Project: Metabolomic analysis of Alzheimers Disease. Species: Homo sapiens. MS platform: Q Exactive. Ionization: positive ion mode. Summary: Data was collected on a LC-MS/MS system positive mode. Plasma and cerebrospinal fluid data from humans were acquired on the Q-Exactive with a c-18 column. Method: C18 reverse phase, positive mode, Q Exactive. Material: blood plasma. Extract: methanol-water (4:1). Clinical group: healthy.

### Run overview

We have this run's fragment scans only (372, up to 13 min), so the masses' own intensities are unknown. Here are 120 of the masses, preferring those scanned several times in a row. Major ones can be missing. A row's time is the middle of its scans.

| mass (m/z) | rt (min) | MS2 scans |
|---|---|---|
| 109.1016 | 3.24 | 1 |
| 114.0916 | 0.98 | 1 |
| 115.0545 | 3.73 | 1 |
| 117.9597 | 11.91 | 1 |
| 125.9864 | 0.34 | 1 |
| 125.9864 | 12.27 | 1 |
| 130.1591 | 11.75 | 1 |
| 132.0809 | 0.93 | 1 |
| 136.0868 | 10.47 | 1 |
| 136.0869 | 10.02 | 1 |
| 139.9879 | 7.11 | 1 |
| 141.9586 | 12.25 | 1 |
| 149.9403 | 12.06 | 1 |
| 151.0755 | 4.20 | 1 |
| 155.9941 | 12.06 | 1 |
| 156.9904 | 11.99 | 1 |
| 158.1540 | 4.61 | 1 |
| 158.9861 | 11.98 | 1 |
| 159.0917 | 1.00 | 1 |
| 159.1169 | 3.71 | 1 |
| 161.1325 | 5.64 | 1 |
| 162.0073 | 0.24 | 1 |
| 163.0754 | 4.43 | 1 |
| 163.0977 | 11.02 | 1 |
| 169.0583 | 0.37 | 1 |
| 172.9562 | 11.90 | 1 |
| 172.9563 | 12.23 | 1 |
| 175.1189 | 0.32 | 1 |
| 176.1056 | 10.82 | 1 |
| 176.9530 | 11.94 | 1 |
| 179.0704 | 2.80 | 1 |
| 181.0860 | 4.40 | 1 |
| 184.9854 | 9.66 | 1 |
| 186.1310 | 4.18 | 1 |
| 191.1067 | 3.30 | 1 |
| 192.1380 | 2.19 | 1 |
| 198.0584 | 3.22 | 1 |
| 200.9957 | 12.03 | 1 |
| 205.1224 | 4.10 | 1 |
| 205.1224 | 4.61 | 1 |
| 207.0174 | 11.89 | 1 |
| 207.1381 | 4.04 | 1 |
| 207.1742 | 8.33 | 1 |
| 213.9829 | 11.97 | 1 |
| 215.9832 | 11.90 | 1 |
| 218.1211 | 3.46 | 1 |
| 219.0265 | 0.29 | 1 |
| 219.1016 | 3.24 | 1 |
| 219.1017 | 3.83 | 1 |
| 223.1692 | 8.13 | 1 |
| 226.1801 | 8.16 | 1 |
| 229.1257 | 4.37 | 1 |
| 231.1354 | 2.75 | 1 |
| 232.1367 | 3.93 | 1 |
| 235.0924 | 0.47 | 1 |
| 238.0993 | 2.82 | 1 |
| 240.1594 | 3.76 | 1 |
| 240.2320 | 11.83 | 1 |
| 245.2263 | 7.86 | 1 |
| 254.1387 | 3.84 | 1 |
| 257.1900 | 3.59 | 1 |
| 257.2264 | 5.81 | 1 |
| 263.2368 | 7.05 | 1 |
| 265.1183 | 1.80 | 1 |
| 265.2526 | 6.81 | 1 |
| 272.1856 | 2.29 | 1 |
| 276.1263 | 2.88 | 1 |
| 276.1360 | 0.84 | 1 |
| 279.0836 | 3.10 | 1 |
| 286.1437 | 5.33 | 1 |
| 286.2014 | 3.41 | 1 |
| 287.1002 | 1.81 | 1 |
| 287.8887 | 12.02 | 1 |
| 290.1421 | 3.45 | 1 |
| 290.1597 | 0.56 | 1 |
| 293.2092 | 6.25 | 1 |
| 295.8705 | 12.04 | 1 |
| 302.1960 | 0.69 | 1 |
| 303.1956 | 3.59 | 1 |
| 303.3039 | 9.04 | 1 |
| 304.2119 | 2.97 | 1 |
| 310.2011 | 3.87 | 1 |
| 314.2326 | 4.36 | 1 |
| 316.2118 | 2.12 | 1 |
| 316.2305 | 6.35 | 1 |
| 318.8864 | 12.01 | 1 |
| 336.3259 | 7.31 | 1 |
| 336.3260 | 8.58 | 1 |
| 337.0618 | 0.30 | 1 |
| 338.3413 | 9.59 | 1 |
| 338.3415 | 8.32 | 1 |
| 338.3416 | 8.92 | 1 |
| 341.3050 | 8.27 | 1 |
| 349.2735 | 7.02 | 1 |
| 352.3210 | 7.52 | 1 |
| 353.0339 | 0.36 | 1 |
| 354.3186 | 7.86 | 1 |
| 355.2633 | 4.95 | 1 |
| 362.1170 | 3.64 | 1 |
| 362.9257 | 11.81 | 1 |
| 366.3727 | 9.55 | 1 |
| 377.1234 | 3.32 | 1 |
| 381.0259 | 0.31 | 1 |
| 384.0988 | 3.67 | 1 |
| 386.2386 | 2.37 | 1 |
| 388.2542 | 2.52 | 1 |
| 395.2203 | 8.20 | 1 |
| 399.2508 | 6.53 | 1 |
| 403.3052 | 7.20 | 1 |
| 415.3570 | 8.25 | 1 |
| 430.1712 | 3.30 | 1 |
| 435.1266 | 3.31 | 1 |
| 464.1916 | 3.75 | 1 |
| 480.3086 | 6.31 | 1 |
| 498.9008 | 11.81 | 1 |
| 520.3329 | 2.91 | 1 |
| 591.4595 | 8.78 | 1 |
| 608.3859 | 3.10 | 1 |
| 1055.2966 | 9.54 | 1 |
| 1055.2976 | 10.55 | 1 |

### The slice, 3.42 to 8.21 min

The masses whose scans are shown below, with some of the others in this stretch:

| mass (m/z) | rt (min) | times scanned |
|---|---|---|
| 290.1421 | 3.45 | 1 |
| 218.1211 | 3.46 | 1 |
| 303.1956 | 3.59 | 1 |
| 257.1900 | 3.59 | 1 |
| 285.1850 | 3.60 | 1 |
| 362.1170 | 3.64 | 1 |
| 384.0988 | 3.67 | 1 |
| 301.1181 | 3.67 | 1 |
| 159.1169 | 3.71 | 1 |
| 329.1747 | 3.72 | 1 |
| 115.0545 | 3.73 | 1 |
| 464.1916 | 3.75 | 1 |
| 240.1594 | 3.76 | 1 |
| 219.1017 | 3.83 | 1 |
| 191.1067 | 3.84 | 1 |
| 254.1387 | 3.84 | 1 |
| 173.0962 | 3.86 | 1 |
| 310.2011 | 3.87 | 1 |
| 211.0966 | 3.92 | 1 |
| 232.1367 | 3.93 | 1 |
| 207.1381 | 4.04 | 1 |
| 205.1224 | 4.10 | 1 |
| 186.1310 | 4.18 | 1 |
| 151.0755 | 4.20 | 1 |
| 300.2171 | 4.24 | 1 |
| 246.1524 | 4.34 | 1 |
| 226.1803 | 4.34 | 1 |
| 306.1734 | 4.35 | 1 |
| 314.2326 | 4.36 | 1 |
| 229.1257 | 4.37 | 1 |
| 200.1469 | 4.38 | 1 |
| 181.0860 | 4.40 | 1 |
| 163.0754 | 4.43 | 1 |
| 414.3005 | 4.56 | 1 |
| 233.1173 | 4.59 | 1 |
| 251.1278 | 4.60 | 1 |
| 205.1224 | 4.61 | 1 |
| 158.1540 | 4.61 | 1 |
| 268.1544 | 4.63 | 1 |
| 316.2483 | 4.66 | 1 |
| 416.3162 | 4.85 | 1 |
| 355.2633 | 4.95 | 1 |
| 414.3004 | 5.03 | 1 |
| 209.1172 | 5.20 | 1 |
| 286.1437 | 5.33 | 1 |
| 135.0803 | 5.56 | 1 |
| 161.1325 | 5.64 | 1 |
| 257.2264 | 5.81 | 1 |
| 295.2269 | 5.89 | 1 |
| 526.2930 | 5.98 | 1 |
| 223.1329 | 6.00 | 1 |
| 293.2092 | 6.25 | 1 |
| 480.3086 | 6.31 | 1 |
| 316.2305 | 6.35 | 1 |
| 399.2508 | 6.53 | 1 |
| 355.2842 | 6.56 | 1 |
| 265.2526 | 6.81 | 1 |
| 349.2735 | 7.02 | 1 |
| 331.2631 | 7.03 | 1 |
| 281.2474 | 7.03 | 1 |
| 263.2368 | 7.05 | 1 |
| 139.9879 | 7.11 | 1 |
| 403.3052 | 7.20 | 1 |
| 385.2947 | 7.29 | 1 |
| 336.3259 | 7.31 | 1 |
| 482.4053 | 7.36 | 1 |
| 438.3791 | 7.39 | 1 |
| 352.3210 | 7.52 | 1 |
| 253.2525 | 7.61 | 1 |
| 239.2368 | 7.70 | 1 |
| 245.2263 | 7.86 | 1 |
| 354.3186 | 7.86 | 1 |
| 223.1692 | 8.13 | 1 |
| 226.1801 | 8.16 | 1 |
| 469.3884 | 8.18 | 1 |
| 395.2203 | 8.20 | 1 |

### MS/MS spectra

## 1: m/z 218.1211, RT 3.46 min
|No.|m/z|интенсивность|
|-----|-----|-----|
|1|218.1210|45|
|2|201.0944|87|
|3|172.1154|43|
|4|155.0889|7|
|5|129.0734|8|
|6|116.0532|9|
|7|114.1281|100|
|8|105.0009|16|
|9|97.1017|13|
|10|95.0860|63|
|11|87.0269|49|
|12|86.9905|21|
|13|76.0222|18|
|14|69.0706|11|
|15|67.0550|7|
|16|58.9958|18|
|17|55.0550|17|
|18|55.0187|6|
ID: Likely formula C10H19NO2S ([M+H]+, ion C10H20NO2S+). (p = 1.00).
Peak assignments: 55.0187 C3H3O+; 55.0550 C4H7+; 58.9958 C2H3S+; 67.0550 C5H7+; 69.0706 C5H9+; 76.0222 C2H6NS+; 86.9905 C3H3OS+; 87.0269 C4H7S+; 95.0860 C7H11+; 97.1017 C7H13+; 105.0009 C3H5O2S+; 114.1281 C7H16N+; 116.0532 C5H10NS+; 129.0734 C7H13S+; 155.0889 C9H15S+; 172.1154 C9H18NS+; 201.0944 C10H17O2S+; 218.1210 precursor
Possible structures for C10H19NO2S [M+H]+ (probability): 2-hexyl-1,3-thiazolidine-4-carboxylic acid, CCCCCCC1NC(C(=O)O)CS1, p=0.38; none of these, p=0.62

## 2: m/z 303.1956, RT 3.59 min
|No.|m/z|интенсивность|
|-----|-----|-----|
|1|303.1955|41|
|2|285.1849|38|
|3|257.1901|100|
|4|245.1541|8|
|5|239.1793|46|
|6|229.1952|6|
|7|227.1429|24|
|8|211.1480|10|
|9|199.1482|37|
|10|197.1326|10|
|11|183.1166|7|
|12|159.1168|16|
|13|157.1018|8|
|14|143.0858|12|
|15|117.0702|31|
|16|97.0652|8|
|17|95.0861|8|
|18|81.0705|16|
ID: Level 3: related to the [M+H]+ ion of parthenolide, C=C1C(=O)OC2C1CCC(C)=CCCC1(C)OC21, with +C4H6 (+54.0470 Da). So [M+H]+ of C19H26O3. The scaffold is a hypothesis.
Peak assignments: 81.0705 C6H9+; 95.0861 C7H11+; 117.0702 C9H9+; 143.0858 C11H11+; 157.1018 C12H13+; 159.1168 C12H15+; 183.1166 C14H15+; 197.1326 C15H17+; 199.1482 C15H19+; 211.1480 C16H19+; 227.1429 C16H19O+; 229.1952 C17H25+; 239.1793 C18H23+; 245.1541 C16H21O2+; 257.1901 C18H25O+; 285.1849 C19H25O2+; 303.1955 precursor

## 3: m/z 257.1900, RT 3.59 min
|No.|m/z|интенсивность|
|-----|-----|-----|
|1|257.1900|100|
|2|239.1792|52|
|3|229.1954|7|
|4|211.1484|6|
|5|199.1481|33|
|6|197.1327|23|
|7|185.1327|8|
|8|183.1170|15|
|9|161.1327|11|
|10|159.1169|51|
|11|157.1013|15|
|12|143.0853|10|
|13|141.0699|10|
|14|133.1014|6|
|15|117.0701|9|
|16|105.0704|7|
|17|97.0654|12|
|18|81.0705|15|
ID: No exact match. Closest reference: Dehydroepiandrosterone, CC12CCC3C(CC=C4CC(O)CCC43C)C1CCC2=O ([M+H-H2O]+ 271.2056), shifted by -14.0157 (-CH2). That gives C18H25O+. Treat the relationship as a lead only.
Peak assignments: 81.0705 C6H9+; 97.0654 C6H9O+; 105.0704 C8H9+; 117.0701 C9H9+; 133.1014 C10H13+; 141.0699 C11H9+; 143.0853 C11H11+; 157.1013 C12H13+; 159.1169 C12H15+; 161.1327 C12H17+; 183.1170 C14H15+; 185.1327 C14H17+; 197.1327 C15H17+; 199.1481 C15H19+; 211.1484 C16H19+; 229.1954 C17H25+; 239.1792 C18H23+; 257.1900 precursor

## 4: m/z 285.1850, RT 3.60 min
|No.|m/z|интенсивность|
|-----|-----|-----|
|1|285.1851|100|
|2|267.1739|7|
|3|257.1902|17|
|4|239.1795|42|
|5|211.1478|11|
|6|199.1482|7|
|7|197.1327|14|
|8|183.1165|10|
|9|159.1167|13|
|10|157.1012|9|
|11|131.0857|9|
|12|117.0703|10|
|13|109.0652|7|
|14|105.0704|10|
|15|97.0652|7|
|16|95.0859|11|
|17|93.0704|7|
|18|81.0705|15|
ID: Elutes with scan 2, and the two masses fit one molecule, C19H26O3, as [M+H]+ there and [M+H-H2O]+ here. So this ion is probably C19H25O2+.
Peak assignments: 81.0705 C6H9+; 93.0704 C7H9+; 95.0859 C7H11+; 97.0652 C6H9O+; 105.0704 C8H9+; 109.0652 C7H9O+; 117.0703 C9H9+; 131.0857 C10H11+; 157.1012 C12H13+; 159.1167 C12H15+; 183.1165 C14H15+; 197.1327 C15H17+; 199.1482 C15H19+; 211.1478 C16H19+; 239.1795 C18H23+; 257.1902 C18H25O+; 285.1851 precursor

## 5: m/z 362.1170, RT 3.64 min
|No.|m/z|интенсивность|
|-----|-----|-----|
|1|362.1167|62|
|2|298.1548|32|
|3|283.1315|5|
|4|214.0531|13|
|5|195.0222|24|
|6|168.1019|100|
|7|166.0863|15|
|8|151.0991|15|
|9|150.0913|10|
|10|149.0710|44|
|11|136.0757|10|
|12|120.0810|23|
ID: [M+H]+ of C17H19N3O4S. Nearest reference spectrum Omeprazole sulfone, Cc1cnc(CS(=O)(=O)c2nc3cc(OC)ccc3[nH]2)c(C)c1OC; the fit is partial, so an isomer is as likely.
Peak assignments: 120.0810 C8H10N+; 136.0757 C8H10NO+; 149.0710 C8H9N2O+; 150.0913 C9H12NO+; 151.0991 C9H13NO+•; 166.0863 C9H12NO2+; 168.1019 C9H14NO2+; 195.0222 C8H7N2O2S+; 298.1548 C17H20N3O2+; 362.1167 precursor

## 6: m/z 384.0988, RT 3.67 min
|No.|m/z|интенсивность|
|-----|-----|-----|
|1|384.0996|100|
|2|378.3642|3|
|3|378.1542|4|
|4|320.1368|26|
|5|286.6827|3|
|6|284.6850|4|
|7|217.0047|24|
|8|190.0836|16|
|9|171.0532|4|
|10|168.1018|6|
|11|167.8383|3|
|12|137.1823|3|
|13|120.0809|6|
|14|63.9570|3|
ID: Comes out with scan 5, and together they fit one molecule, C17H19N3O4S, as [M+H]+ there and [M+Na]+ here. Likely Omeprazole sulfone, COc1ccc2nc(S(=O)(=O)Cc3ncc(C)c(OC)c3C)[nH]c2c1 (C17H19N3O4S, [M+Na]+). (p = 0.86).
Peak assignments: 120.0809 C8H10N+; 168.1018 C9H14NO2+; 171.0532 C8H8N2NaO+; 217.0047 C8H6N2NaO2S+; 320.1368 C17H19N3NaO2+; 384.0996 precursor
Possible structures for C17H19N3O4S [M+Na]+ (probability): Omeprazole sulfone, COc1ccc2nc(S(=O)(=O)Cc3ncc(C)c(OC)c3C)[nH]c2c1, p=0.86; none of these, p=0.14

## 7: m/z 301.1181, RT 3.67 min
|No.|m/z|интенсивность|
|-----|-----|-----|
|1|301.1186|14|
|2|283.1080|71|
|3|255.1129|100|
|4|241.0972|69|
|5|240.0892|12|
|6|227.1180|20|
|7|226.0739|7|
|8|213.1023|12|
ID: Likely formula C16H16N2O4 ([M+H]+, ion C16H17N2O4+). (p = 0.90).
Peak assignments: 213.1023 C13H13N2O+; 227.1180 C14H15N2O+; 240.0892 C14H12N2O2+•; 241.0972 C14H13N2O2+; 255.1129 C15H15N2O2+; 283.1080 C16H15N2O3+; 301.1186 precursor
Possible structures for C16H16N2O4 [M+H]+ (probability): C=CC1=C(C)C(=CC2=NC(=O)C(CCC(=O)O)=C2C)NC1=O, p=0.16; none of these, p=0.84

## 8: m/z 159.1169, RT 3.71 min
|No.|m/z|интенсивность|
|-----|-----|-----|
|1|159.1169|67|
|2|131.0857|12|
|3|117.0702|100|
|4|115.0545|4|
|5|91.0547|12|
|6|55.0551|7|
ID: The ion is C12H15+. Possibly formed in the source. (p = 0.99).
Peak assignments: 55.0551 C4H7+; 91.0547 C7H7+; 115.0545 C9H7+; 117.0702 C9H9+; 131.0857 C10H11+; 159.1169 precursor

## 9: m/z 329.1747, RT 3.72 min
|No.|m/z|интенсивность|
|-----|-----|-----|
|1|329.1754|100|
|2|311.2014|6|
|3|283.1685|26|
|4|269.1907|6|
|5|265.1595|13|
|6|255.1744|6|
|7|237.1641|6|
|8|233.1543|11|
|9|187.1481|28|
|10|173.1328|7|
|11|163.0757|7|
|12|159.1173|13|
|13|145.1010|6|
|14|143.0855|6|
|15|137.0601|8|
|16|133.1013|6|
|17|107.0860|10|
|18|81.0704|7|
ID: The ion is C20H25O4+. (p = 0.99).
Peak assignments: 81.0704 C6H9+; 107.0860 C8H11+; 133.1013 C10H13+; 137.0601 C8H9O2+; 143.0855 C11H11+; 145.1010 C11H13+; 159.1173 C12H15+; 163.0757 C10H11O2+; 173.1328 C13H17+; 187.1481 C14H19+; 233.1543 C15H21O2+; 237.1641 C18H21+; 255.1744 C18H23O+; 265.1595 C19H21O+; 329.1754 precursor

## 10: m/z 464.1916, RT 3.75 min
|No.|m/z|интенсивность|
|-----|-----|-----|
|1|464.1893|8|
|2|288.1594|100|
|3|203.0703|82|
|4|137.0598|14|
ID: The ion is C23H30NO9+. (p = 1.00). Likely class: Organooxygen compounds.
Peak assignments: 137.0598 C8H9O2+; 203.0703 C12H11O3+; 288.1594 C17H22NO3+; 464.1893 precursor

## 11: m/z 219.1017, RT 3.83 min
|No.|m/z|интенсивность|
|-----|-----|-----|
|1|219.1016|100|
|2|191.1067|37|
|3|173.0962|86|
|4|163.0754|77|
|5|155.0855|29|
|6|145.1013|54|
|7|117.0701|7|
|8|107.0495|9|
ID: The ion is C13H15O3+. (p = 1.00).
Peak assignments: 107.0495 C7H7O+; 117.0701 C9H9+; 145.1013 C11H13+; 155.0855 C12H11+; 163.0754 C10H11O2+; 173.0962 C12H13O+; 191.1067 C12H15O2+; 219.1016 precursor

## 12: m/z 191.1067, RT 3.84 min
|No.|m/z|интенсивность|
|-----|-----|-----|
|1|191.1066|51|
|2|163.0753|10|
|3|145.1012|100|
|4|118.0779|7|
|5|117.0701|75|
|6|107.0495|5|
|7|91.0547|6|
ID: The ion is C12H15O2+. Possibly formed in the source. (p = 1.00).
Peak assignments: 91.0547 C7H7+; 107.0495 C7H7O+; 117.0701 C9H9+; 145.1012 C11H13+; 163.0753 C10H11O2+; 191.1066 precursor

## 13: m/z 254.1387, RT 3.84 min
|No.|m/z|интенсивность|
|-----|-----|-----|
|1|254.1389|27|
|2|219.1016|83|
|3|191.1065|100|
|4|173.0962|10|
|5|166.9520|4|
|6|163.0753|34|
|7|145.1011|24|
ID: Ibuprofen carboxy acid, CC(Cc1ccc(C(C)C(=O)O)cc1)C(=O)O; C13H16O4, [M+NH4]+. No standard was run. (p = 0.91).
Peak assignments: 145.1011 C11H13+; 163.0753 C10H11O2+; 173.0962 C12H13O+; 191.1065 C12H15O2+; 219.1016 C13H15O3+; 254.1389 precursor
Possible structures for C13H16O4 [M+NH4]+ (probability): Ibuprofen carboxy acid, CC(Cc1ccc(C(C)C(=O)O)cc1)C(=O)O, p=0.91; none of these, p=0.09

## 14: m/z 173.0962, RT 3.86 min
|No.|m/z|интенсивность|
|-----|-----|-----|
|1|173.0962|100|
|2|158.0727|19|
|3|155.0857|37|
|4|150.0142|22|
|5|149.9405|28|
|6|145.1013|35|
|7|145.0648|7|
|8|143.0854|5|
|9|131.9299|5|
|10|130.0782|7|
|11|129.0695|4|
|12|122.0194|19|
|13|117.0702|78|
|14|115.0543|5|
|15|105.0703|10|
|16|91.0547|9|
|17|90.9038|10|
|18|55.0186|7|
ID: The ion is C12H13O+. Possibly formed in the source. (p = 1.00).
Peak assignments: 55.0186 C3H3O+; 91.0547 C7H7+; 105.0703 C8H9+; 115.0543 C9H7+; 117.0702 C9H9+; 129.0695 C10H9+; 143.0854 C11H11+; 145.0648 C10H9O+; 145.1013 C11H13+; 155.0857 C12H11+; 158.0727 C11H10O+•; 173.0962 precursor

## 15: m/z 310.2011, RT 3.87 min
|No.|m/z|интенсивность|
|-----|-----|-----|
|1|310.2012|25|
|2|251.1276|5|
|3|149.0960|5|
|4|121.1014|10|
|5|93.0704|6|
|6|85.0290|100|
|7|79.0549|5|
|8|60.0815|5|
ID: [M+H]+ of CAR 10:3, C17H27NO4 (rule-based lipid annotation).
Peak assignments: 60.0815 C3H10N+; 79.0549 C6H7+; 85.0290 C4H5O2+; 93.0704 C7H9+; 121.1014 C9H13+; 149.0960 C10H13O+; 251.1276 C14H19O4+; 310.2012 precursor

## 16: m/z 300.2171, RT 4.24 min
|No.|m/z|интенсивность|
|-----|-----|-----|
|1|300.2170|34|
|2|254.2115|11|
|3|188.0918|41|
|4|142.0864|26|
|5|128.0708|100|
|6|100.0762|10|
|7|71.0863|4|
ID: Likely formula C16H29NO4 ([M+H]+, ion C16H30NO4+). (p = 0.99).
Peak assignments: 71.0863 C5H11+; 100.0762 C5H10NO+; 128.0708 C6H10NO2+; 142.0864 C7H12NO2+; 188.0918 C8H14NO4+; 254.2115 C15H28NO2+; 300.2170 precursor
Possible structures for C16H29NO4 [M+H]+ (probability): 4-(2-ethylhexoxy)-4-oxo-2-pyrrolidin-1-ylbutanoic acid, CCCCC(CC)COC(=O)CC(C(=O)O)N1CCCC1, p=0.22; CCCCC(CC)COC(=O)CCN1CCCC1C(=O)O (in silico), p=0.08; none of these, p=0.70

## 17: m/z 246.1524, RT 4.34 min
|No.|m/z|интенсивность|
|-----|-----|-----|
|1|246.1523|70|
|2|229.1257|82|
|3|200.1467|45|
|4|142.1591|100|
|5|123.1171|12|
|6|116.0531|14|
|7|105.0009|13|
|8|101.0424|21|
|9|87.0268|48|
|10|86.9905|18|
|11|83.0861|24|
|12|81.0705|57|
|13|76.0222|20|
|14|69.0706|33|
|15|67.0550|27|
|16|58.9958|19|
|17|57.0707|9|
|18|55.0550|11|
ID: Likely 2-octyl-1,3-thiazolidine-4-carboxylic acid, CCCCCCCCC1NC(C(=O)O)CS1 (C12H23NO2S, [M+H]+). (p = 0.70). Likely class: Carboxylic acids and derivatives.
Peak assignments: 55.0550 C4H7+; 57.0707 C4H9+ (piece *CCCC); 58.9958 C2H3S+; 67.0550 C5H7+; 69.0706 C5H9+; 76.0222 C2H6NS+; 81.0705 C6H9+; 83.0861 C6H11+; 86.9905 C3H3OS+; 87.0268 C4H7S+; 101.0424 C5H9S+; 105.0009 C3H5O2S+; 116.0531 C5H10NS+; 123.1171 C9H15+; 142.1591 C9H20N+; 200.1467 C11H22NS+; 229.1257 C12H21O2S+; 246.1523 precursor
Possible structures for C12H23NO2S [M+H]+ (probability): 2-octyl-1,3-thiazolidine-4-carboxylic acid, CCCCCCCCC1NC(C(=O)O)CS1, p=0.70; none of these, p=0.30

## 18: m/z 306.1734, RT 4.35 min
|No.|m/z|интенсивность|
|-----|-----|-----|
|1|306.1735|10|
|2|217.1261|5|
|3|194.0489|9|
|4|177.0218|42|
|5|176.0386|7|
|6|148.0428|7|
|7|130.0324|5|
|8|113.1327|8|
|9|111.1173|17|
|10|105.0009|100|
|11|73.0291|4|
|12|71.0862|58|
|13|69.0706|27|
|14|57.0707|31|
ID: The ion is C14H28NO4S+. (p = 1.00). Likely class: Carboxylic acids and derivatives.
Peak assignments: 57.0707 C4H9+; 69.0706 C5H9+; 71.0862 C5H11+; 73.0291 C3H5O2+; 105.0009 C3H5O2S+; 111.1173 C8H15+; 113.1327 C8H17+; 130.0324 C5H8NOS+; 148.0428 C5H10NO2S+; 176.0386 C6H10NO3S+; 177.0218 C6H9O4S+; 194.0489 C6H12NO4S+; 217.1261 C11H21O2S+; 306.1735 precursor

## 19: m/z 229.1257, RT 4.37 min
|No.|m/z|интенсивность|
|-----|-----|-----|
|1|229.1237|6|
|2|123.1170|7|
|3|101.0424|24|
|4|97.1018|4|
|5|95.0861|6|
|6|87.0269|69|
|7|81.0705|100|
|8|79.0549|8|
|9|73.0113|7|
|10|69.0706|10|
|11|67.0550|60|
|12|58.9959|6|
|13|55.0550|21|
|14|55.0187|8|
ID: Appears at about the same time as scan 17, and the two masses fit one molecule, C12H23NO2S, as [M+H]+ there and [M+H-NH3]+ here. That would make the ion C12H21O2S+.
Peak assignments: 55.0187 C3H3O+; 55.0550 C4H7+; 58.9959 C2H3S+; 67.0550 C5H7+; 69.0706 C5H9+; 73.0113 C3H5S+; 79.0549 C6H7+; 81.0705 C6H9+; 87.0269 C4H7S+; 95.0861 C7H11+; 97.1018 C7H13+; 101.0424 C5H9S+; 123.1170 C9H15+; 229.1237 precursor

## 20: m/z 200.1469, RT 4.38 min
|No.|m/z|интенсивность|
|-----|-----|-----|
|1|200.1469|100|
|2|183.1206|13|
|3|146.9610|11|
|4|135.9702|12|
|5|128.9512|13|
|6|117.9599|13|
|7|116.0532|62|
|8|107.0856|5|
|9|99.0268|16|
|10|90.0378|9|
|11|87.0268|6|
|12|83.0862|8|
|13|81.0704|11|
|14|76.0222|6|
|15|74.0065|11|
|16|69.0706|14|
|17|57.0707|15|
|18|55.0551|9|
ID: The ion is C11H22NS+. (p = 0.96).
Peak assignments: 55.0551 C4H7+; 57.0707 C4H9+; 69.0706 C5H9+; 74.0065 C2H4NS+; 76.0222 C2H6NS+; 81.0704 C6H9+; 83.0862 C6H11+; 87.0268 C4H7S+; 90.0378 C3H8NS+; 99.0268 C5H7S+; 107.0856 C8H11+; 116.0532 C5H10NS+; 183.1206 C11H19S+; 200.1469 precursor

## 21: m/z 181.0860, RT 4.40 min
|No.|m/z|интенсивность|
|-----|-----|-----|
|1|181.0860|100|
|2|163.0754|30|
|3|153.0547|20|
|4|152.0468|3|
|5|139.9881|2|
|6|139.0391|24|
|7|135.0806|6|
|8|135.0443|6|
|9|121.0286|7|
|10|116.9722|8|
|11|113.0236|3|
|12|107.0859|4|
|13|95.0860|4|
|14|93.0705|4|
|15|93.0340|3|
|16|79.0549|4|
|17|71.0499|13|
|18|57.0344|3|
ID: Likely formula C10H12O3 ([M+H]+, ion C10H13O3+). (p = 0.81).
Peak assignments: 57.0344 C3H5O+; 71.0499 C4H7O+; 79.0549 C6H7+; 93.0340 C6H5O+; 93.0705 C7H9+; 95.0860 C7H11+; 107.0859 C8H11+; 113.0236 C5H5O3+; 121.0286 C7H5O2+; 135.0443 C8H7O2+; 135.0806 C9H11O+; 139.0391 C7H7O3+; 152.0468 C8H8O3+•; 153.0547 C8H9O3+; 163.0754 C10H11O2+; 181.0860 precursor
Possible structures for C10H12O3 [M+H]+ (probability): 1-(2,4-Dihydroxyphenyl)-1-butanone, CCCC(=O)c1ccc(O)cc1O, p=0.07; 4-hydroxy-6-[(E)-pent-1-enyl]pyran-2-one, CCCC=Cc1cc(O)cc(=O)o1, p=0.05; none of these, p=0.88

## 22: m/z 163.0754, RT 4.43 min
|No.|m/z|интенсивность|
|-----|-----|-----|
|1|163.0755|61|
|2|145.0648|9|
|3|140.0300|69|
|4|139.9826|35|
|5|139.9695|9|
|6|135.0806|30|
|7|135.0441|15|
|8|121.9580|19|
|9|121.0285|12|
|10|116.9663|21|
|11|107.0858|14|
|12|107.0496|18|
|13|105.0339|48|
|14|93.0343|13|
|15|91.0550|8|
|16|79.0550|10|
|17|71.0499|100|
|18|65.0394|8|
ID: Appears at about the same time as scan 21, and the two masses fit one molecule, C10H12O3, as [M+H]+ there and [M+H-H2O]+ here. That would make the ion C10H11O2+.
Peak assignments: 65.0394 C5H5+; 71.0499 C4H7O+; 79.0550 C6H7+; 91.0550 C7H7+; 93.0343 C6H5O+; 105.0339 C7H5O+; 107.0496 C7H7O+; 107.0858 C8H11+; 121.0285 C7H5O2+; 135.0441 C8H7O2+; 135.0806 C9H11O+; 145.0648 C10H9O+; 163.0755 precursor

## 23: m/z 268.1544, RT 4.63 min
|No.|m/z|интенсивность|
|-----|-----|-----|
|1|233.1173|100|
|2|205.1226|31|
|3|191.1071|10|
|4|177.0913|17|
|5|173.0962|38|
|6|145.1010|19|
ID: The ion is C14H22NO4+. (p = 1.00).
Peak assignments: 145.1010 C11H13+; 173.0962 C12H13O+; 177.0913 C11H13O2+; 191.1071 C12H15O2+; 205.1226 C13H17O2+; 233.1173 C14H17O3+

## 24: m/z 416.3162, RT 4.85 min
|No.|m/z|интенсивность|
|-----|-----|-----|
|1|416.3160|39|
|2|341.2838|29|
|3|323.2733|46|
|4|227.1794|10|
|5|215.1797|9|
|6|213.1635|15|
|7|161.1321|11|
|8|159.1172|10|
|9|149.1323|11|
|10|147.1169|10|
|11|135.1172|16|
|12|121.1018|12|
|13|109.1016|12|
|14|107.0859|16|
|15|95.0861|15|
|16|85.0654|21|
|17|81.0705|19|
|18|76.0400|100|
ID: Glycolithocholic acid, C26H43NO4, [M+H-H2O]+, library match (level 2). SMILES CC(CCC(=O)NCC(=O)O)C1CCC2C3CCC4CC(O)CCC4(C)C3CCC12C.
Peak assignments: 76.0400 C2H6NO2+; 81.0705 C6H9+; 85.0654 C5H9O+; 95.0861 C7H11+; 107.0859 C8H11+; 109.1016 C8H13+; 121.1018 C9H13+; 135.1172 C10H15+; 147.1169 C11H15+; 149.1323 C11H17+; 159.1172 C12H15+; 161.1321 C12H17+; 213.1635 C16H21+; 215.1797 C16H23+; 227.1794 C17H23+; 323.2733 C24H35+; 341.2838 C24H37O+; 416.3160 precursor

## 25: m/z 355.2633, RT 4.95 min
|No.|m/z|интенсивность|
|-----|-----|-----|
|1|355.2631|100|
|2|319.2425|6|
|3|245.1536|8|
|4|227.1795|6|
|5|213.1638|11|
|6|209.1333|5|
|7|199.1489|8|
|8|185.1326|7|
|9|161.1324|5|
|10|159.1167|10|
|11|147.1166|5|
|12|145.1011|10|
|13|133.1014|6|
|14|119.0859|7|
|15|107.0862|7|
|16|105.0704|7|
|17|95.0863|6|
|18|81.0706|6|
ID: The ion is C24H35O2+. (p = 1.00). Likely class: Steroids and steroid derivatives.
Peak assignments: 81.0706 C6H9+; 95.0863 C7H11+; 105.0704 C8H9+; 107.0862 C8H11+; 119.0859 C9H11+; 133.1014 C10H13+; 145.1011 C11H13+; 147.1166 C11H15+; 159.1167 C12H15+; 161.1324 C12H17+; 185.1326 C14H17+; 199.1489 C15H19+; 209.1333 C16H17+; 213.1638 C16H21+; 227.1795 C17H23+; 245.1536 C16H21O2+; 319.2425 C24H31+; 355.2631 precursor
Possible structures for C24H38O4 [M+H-2H2O]+ (probability): Apocholic acid, CC(CCC(=O)O)C1CCC2=C3CCC4CC(O)CCC4(C)C3CC(O)C21C, p=0.27; CC(CCC(=O)O)C1CCC2C3C(O)CC4CCC=CC4(C)C3CC(O)C12C, p=0.11; none of these, p=0.62

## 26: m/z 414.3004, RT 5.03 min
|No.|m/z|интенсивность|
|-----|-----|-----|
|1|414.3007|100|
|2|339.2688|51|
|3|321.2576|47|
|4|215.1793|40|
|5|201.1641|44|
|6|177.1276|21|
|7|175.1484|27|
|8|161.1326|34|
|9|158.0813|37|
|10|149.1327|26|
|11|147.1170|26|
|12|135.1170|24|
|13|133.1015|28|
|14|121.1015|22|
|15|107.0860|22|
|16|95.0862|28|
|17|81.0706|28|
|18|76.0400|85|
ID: The ion is C26H40NO3+. (p = 1.00).
Peak assignments: 76.0400 C2H6NO2+; 81.0706 C6H9+; 95.0862 C7H11+; 107.0860 C8H11+; 121.1015 C9H13+; 133.1015 C10H13+; 135.1170 C10H15+; 147.1170 C11H15+; 149.1327 C11H17+; 158.0813 C7H12NO3+; 161.1326 C12H17+; 175.1484 C13H19+; 177.1276 C12H17O+; 201.1641 C15H21+; 215.1793 C16H23+; 321.2576 C24H33+; 339.2688 C24H35O+; 414.3007 precursor

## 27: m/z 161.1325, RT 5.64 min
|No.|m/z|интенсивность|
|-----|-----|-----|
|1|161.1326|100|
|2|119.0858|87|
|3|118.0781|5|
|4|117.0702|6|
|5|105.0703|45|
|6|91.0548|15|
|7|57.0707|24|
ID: The ion is C12H17+. (p = 1.00).
Peak assignments: 57.0707 C4H9+; 91.0548 C7H7+; 105.0703 C8H9+; 117.0702 C9H9+; 119.0858 C9H11+; 161.1326 precursor

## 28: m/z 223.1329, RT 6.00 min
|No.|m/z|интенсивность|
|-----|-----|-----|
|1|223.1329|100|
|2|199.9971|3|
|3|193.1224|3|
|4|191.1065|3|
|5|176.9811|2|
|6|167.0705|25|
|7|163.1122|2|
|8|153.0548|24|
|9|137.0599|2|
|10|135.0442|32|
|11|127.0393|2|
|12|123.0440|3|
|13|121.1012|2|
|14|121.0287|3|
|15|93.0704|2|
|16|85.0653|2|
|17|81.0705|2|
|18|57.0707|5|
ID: The ion is C13H19O3+. (p = 0.99).
Peak assignments: 57.0707 C4H9+; 81.0705 C6H9+; 85.0653 C5H9O+; 93.0704 C7H9+; 121.0287 C7H5O2+; 121.1012 C9H13+; 123.0440 C7H7O2+; 127.0393 C6H7O3+; 135.0442 C8H7O2+; 137.0599 C8H9O2+; 153.0548 C8H9O3+; 163.1122 C11H15O+; 167.0705 C9H11O3+; 191.1065 C12H15O2+; 193.1224 C12H17O2+; 223.1329 precursor

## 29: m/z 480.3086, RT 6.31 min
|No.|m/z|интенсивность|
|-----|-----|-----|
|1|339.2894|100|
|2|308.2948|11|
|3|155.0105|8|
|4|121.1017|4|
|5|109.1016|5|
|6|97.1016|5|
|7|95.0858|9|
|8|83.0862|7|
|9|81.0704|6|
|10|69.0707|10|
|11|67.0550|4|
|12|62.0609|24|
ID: [M+H]+ of LPE 18:1, C23H46NO7P (rule-based lipid annotation).
Peak assignments: 62.0609 C2H8NO+; 67.0550 C5H7+; 69.0707 C5H9+; 81.0704 C6H9+; 83.0862 C6H11+; 95.0858 C7H11+; 97.1016 C7H13+; 109.1016 C8H13+; 121.1017 C9H13+; 155.0105 C3H8O5P+; 308.2948 C20H38NO+; 339.2894 C21H39O3+

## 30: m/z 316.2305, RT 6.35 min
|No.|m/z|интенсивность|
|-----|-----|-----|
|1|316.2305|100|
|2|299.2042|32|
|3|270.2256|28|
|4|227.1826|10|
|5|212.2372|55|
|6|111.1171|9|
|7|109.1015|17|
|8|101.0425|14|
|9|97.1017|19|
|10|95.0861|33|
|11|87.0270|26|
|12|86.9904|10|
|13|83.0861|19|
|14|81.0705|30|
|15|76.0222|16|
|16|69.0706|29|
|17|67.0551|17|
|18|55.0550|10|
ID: Likely formula C17H33NO2S ([M+H]+, ion C17H34NO2S+). (p = 0.97).
Peak assignments: 55.0550 C4H7+; 67.0551 C5H7+; 69.0706 C5H9+; 76.0222 C2H6NS+; 81.0705 C6H9+; 83.0861 C6H11+; 86.9904 C3H3OS+; 87.0270 C4H7S+; 95.0861 C7H11+; 97.1017 C7H13+; 101.0425 C5H9S+; 109.1015 C8H13+; 111.1171 C8H15+; 212.2372 C14H30N+; 227.1826 C14H27S+; 270.2256 C16H32NS+; 299.2042 C17H31O2S+; 316.2305 precursor
Possible structures for C17H33NO2S [M+H]+ (probability): 2-tridecyl-1,3-thiazolidine-4-carboxylic acid, CCCCCCCCCCCCCC1NC(C(=O)O)CS1, p=0.42; none of these, p=0.58

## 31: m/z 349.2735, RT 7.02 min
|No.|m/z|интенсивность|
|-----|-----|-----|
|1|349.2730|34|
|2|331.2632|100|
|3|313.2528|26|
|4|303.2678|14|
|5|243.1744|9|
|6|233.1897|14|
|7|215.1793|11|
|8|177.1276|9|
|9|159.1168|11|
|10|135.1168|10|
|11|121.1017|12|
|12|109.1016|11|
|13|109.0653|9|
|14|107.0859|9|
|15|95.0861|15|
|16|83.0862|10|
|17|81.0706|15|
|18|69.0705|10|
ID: The ion is C22H37O3+. (p = 1.00).
Peak assignments: 69.0705 C5H9+; 81.0706 C6H9+; 83.0862 C6H11+; 95.0861 C7H11+; 107.0859 C8H11+; 109.0653 C7H9O+; 109.1016 C8H13+; 121.1017 C9H13+; 135.1168 C10H15+; 159.1168 C12H15+; 177.1276 C12H17O+; 215.1793 C16H23+; 233.1897 C16H25O+; 313.2528 C22H33O+; 331.2632 C22H35O2+; 349.2730 precursor
Possible structures for C22H38O4 [M+H-H2O]+ (probability): 7-[2-(3-hydroxydec-1-enyl)-5-oxocyclopentyl]heptanoic acid, CCCCCCCC(O)C=CC1CCC(=O)C1CCCCCCC(=O)O, p=0.12; CCCCCC(O)C=CC1CCC(=O)C1CCCCC(C)(C)CC(=O)O, p=0.08; none of these, p=0.80

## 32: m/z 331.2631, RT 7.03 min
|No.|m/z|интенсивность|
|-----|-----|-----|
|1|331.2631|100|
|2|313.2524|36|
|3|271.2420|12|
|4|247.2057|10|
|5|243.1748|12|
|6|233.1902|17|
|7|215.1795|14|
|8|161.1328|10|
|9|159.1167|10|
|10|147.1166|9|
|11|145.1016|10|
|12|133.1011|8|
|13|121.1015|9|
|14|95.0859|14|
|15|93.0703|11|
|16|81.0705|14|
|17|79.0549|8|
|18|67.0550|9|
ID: The ion is C22H35O2+. (p = 1.00).
Peak assignments: 67.0550 C5H7+; 79.0549 C6H7+; 81.0705 C6H9+; 93.0703 C7H9+; 95.0859 C7H11+; 121.1015 C9H13+; 133.1011 C10H13+; 145.1016 C11H13+; 147.1166 C11H15+; 159.1167 C12H15+; 161.1328 C12H17+; 215.1795 C16H23+; 233.1902 C16H25O+; 243.1748 C17H23O+; 247.2057 C17H27O+; 271.2420 C20H31+; 313.2524 C22H33O+; 331.2631 precursor

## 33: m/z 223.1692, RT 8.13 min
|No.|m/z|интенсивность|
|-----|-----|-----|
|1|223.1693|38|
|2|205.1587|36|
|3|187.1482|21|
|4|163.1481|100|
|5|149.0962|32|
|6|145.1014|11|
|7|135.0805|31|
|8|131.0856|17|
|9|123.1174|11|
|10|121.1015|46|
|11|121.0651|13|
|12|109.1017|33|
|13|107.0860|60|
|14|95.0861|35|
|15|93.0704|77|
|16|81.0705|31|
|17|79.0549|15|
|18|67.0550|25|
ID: The ion is C14H23O2+. (p = 1.00).
Peak assignments: 67.0550 C5H7+; 79.0549 C6H7+; 81.0705 C6H9+; 93.0704 C7H9+; 95.0861 C7H11+; 107.0860 C8H11+; 109.1017 C8H13+; 121.0651 C8H9O+; 121.1015 C9H13+; 123.1174 C9H15+; 135.0805 C9H11O+; 145.1014 C11H13+; 149.0962 C10H13O+; 163.1481 C12H19+; 187.1482 C14H19+; 205.1587 C14H21O+; 223.1693 precursor

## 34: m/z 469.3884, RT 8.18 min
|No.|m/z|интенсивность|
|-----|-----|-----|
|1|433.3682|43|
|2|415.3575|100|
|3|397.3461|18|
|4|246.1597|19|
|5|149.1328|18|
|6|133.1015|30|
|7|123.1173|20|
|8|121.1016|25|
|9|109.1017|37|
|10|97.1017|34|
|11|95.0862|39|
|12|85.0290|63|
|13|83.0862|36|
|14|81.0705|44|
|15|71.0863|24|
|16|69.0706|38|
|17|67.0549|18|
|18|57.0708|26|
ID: The ion is C28H53O5+. Another ion of the same compound would help confirm this. (p = 0.94).
Peak assignments: 57.0708 C4H9+; 67.0549 C5H7+; 69.0706 C5H9+; 71.0863 C5H11+; 81.0705 C6H9+; 83.0862 C6H11+; 85.0290 C4H5O2+; 95.0862 C7H11+; 97.1017 C7H13+; 109.1017 C8H13+; 121.1016 C9H13+; 123.1173 C9H15+; 133.1015 C10H13+; 149.1328 C11H17+; 415.3575 C28H47O2+; 433.3682 C28H49O3+

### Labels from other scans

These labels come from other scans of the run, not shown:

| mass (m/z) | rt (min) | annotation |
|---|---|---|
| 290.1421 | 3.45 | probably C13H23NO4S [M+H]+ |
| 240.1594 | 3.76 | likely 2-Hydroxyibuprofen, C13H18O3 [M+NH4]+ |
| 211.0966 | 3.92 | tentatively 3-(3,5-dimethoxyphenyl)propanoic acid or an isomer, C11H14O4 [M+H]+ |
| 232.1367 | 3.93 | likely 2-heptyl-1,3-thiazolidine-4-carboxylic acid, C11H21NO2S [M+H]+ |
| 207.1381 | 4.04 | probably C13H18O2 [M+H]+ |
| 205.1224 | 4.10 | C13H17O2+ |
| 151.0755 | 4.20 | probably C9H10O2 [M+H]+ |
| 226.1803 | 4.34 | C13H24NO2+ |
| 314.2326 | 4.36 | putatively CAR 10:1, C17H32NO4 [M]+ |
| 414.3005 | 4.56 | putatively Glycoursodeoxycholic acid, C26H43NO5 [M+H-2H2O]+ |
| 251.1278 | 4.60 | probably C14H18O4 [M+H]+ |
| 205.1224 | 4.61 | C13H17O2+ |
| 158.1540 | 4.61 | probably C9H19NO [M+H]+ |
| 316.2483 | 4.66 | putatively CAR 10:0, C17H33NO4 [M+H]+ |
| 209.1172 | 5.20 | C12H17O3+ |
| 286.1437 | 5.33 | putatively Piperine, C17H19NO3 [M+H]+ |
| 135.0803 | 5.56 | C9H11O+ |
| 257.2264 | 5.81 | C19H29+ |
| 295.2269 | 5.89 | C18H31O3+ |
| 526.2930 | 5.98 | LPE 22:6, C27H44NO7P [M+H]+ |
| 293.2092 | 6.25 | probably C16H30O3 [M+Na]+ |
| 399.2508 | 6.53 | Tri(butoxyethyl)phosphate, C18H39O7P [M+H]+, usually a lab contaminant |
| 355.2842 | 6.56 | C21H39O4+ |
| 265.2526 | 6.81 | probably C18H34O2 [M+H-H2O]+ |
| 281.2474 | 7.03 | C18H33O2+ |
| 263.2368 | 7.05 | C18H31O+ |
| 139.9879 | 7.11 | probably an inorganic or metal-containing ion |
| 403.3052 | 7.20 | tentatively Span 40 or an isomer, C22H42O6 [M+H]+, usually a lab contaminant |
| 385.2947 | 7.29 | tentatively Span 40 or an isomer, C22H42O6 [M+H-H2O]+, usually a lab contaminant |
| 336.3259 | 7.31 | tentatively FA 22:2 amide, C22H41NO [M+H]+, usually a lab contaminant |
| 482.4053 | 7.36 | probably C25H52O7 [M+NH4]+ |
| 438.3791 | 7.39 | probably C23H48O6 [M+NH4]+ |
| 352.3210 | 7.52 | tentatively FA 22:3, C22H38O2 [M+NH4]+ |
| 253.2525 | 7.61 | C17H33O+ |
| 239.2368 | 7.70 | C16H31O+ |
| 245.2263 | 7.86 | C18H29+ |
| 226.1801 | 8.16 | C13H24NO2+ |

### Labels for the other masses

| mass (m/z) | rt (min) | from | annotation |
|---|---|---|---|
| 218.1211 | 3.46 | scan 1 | probably C10H19NO2S [M+H]+ |
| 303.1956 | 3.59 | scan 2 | probably C19H26O3 [M+H]+ |
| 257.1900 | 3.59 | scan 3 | C18H25O+ |
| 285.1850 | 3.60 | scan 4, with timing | probably [M+H-H2O]+ of the molecule that gives 303.1956 (C19H26O3) |
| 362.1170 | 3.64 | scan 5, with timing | probably [M+H]+ of the molecule that gives 384.0988 (likely Omeprazole sulfone) |
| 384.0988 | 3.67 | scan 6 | likely Omeprazole sulfone, C17H19N3O4S [M+Na]+ |
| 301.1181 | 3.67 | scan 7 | probably C16H16N2O4 [M+H]+ |
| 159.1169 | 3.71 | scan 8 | C12H15+ |
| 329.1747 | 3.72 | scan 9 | C20H25O4+ |
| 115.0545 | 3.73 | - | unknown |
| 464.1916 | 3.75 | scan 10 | C23H30NO9+ |
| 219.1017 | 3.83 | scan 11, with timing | probably [M+H-H2O]+ of the molecule that gives 254.1387 (Ibuprofen carboxy acid) |
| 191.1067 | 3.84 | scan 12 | C12H15O2+ |
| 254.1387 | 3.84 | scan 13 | Ibuprofen carboxy acid, C13H16O4 [M+NH4]+ |
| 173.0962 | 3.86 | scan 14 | C12H13O+ |
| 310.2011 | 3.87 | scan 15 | CAR 10:3, C17H27NO4 [M+H]+ |
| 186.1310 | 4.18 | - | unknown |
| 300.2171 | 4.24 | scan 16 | probably C16H29NO4 [M+H]+ |
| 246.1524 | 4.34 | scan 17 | likely 2-octyl-1,3-thiazolidine-4-carboxylic acid, C12H23NO2S [M+H]+ |
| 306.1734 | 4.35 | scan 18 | C14H28NO4S+ |
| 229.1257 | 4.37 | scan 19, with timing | probably [M+H-NH3]+ of the molecule that gives 246.1524 (likely 2-octyl-1,3-thiazolidine-4-carboxylic acid) |
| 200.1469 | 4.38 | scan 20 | C11H22NS+ |
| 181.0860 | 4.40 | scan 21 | probably C10H12O3 [M+H]+ |
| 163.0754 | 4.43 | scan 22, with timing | probably [M+H-H2O]+ of the molecule that gives 181.0860 (C10H12O3) |
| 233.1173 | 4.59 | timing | probably [M+H-H2O]+ of the molecule that gives 251.1278 (C14H18O4) |
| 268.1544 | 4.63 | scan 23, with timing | probably [M+NH4]+ of the molecule that gives 251.1278 (C14H18O4) |
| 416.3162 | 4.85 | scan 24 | putatively Glycolithocholic acid, C26H43NO4 [M+H-H2O]+ |
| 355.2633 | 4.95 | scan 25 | C24H35O2+ |
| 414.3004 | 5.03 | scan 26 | C26H40NO3+ |
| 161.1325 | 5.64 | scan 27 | C12H17+ |
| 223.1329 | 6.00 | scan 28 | C13H19O3+ |
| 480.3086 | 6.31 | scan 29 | LPE 18:1, C23H46NO7P [M+H]+ |
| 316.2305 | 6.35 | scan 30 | probably C17H33NO2S [M+H]+ |
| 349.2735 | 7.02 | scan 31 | C22H37O3+ |
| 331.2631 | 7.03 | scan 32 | C22H35O2+ |
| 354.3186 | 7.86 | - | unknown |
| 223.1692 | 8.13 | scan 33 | C14H23O2+ |
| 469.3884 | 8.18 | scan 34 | probably C28H53O5+ |
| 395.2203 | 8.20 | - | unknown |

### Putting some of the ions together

- At 3.59 min, 2 masses probably come from one molecule, C19H26O3: 303.1956 [M+H]+ and 285.1850 [M+H-H2O]+.
- At 3.67 min, 2 masses probably come from one molecule, likely Omeprazole sulfone (C17H19N3O4S): 384.0988 [M+Na]+ and 362.1170 [M+H]+.
- At 3.84 min, 2 masses probably come from one molecule, Ibuprofen carboxy acid (C13H16O4): 254.1387 [M+NH4]+ and 219.1017 [M+H-H2O]+.
- At 4.34 min, 2 masses probably come from one molecule, likely 2-octyl-1,3-thiazolidine-4-carboxylic acid (C12H23NO2S): 246.1524 [M+H]+ and 229.1257 [M+H-NH3]+.
- At 4.40 min, 2 masses probably come from one molecule, C10H12O3: 181.0860 [M+H]+ and 163.0754 [M+H-H2O]+.
- At 4.60 min, 3 masses probably come from one molecule, C14H18O4: 251.1278 [M+H]+, 268.1544 [M+NH4]+ and 233.1173 [M+H-H2O]+.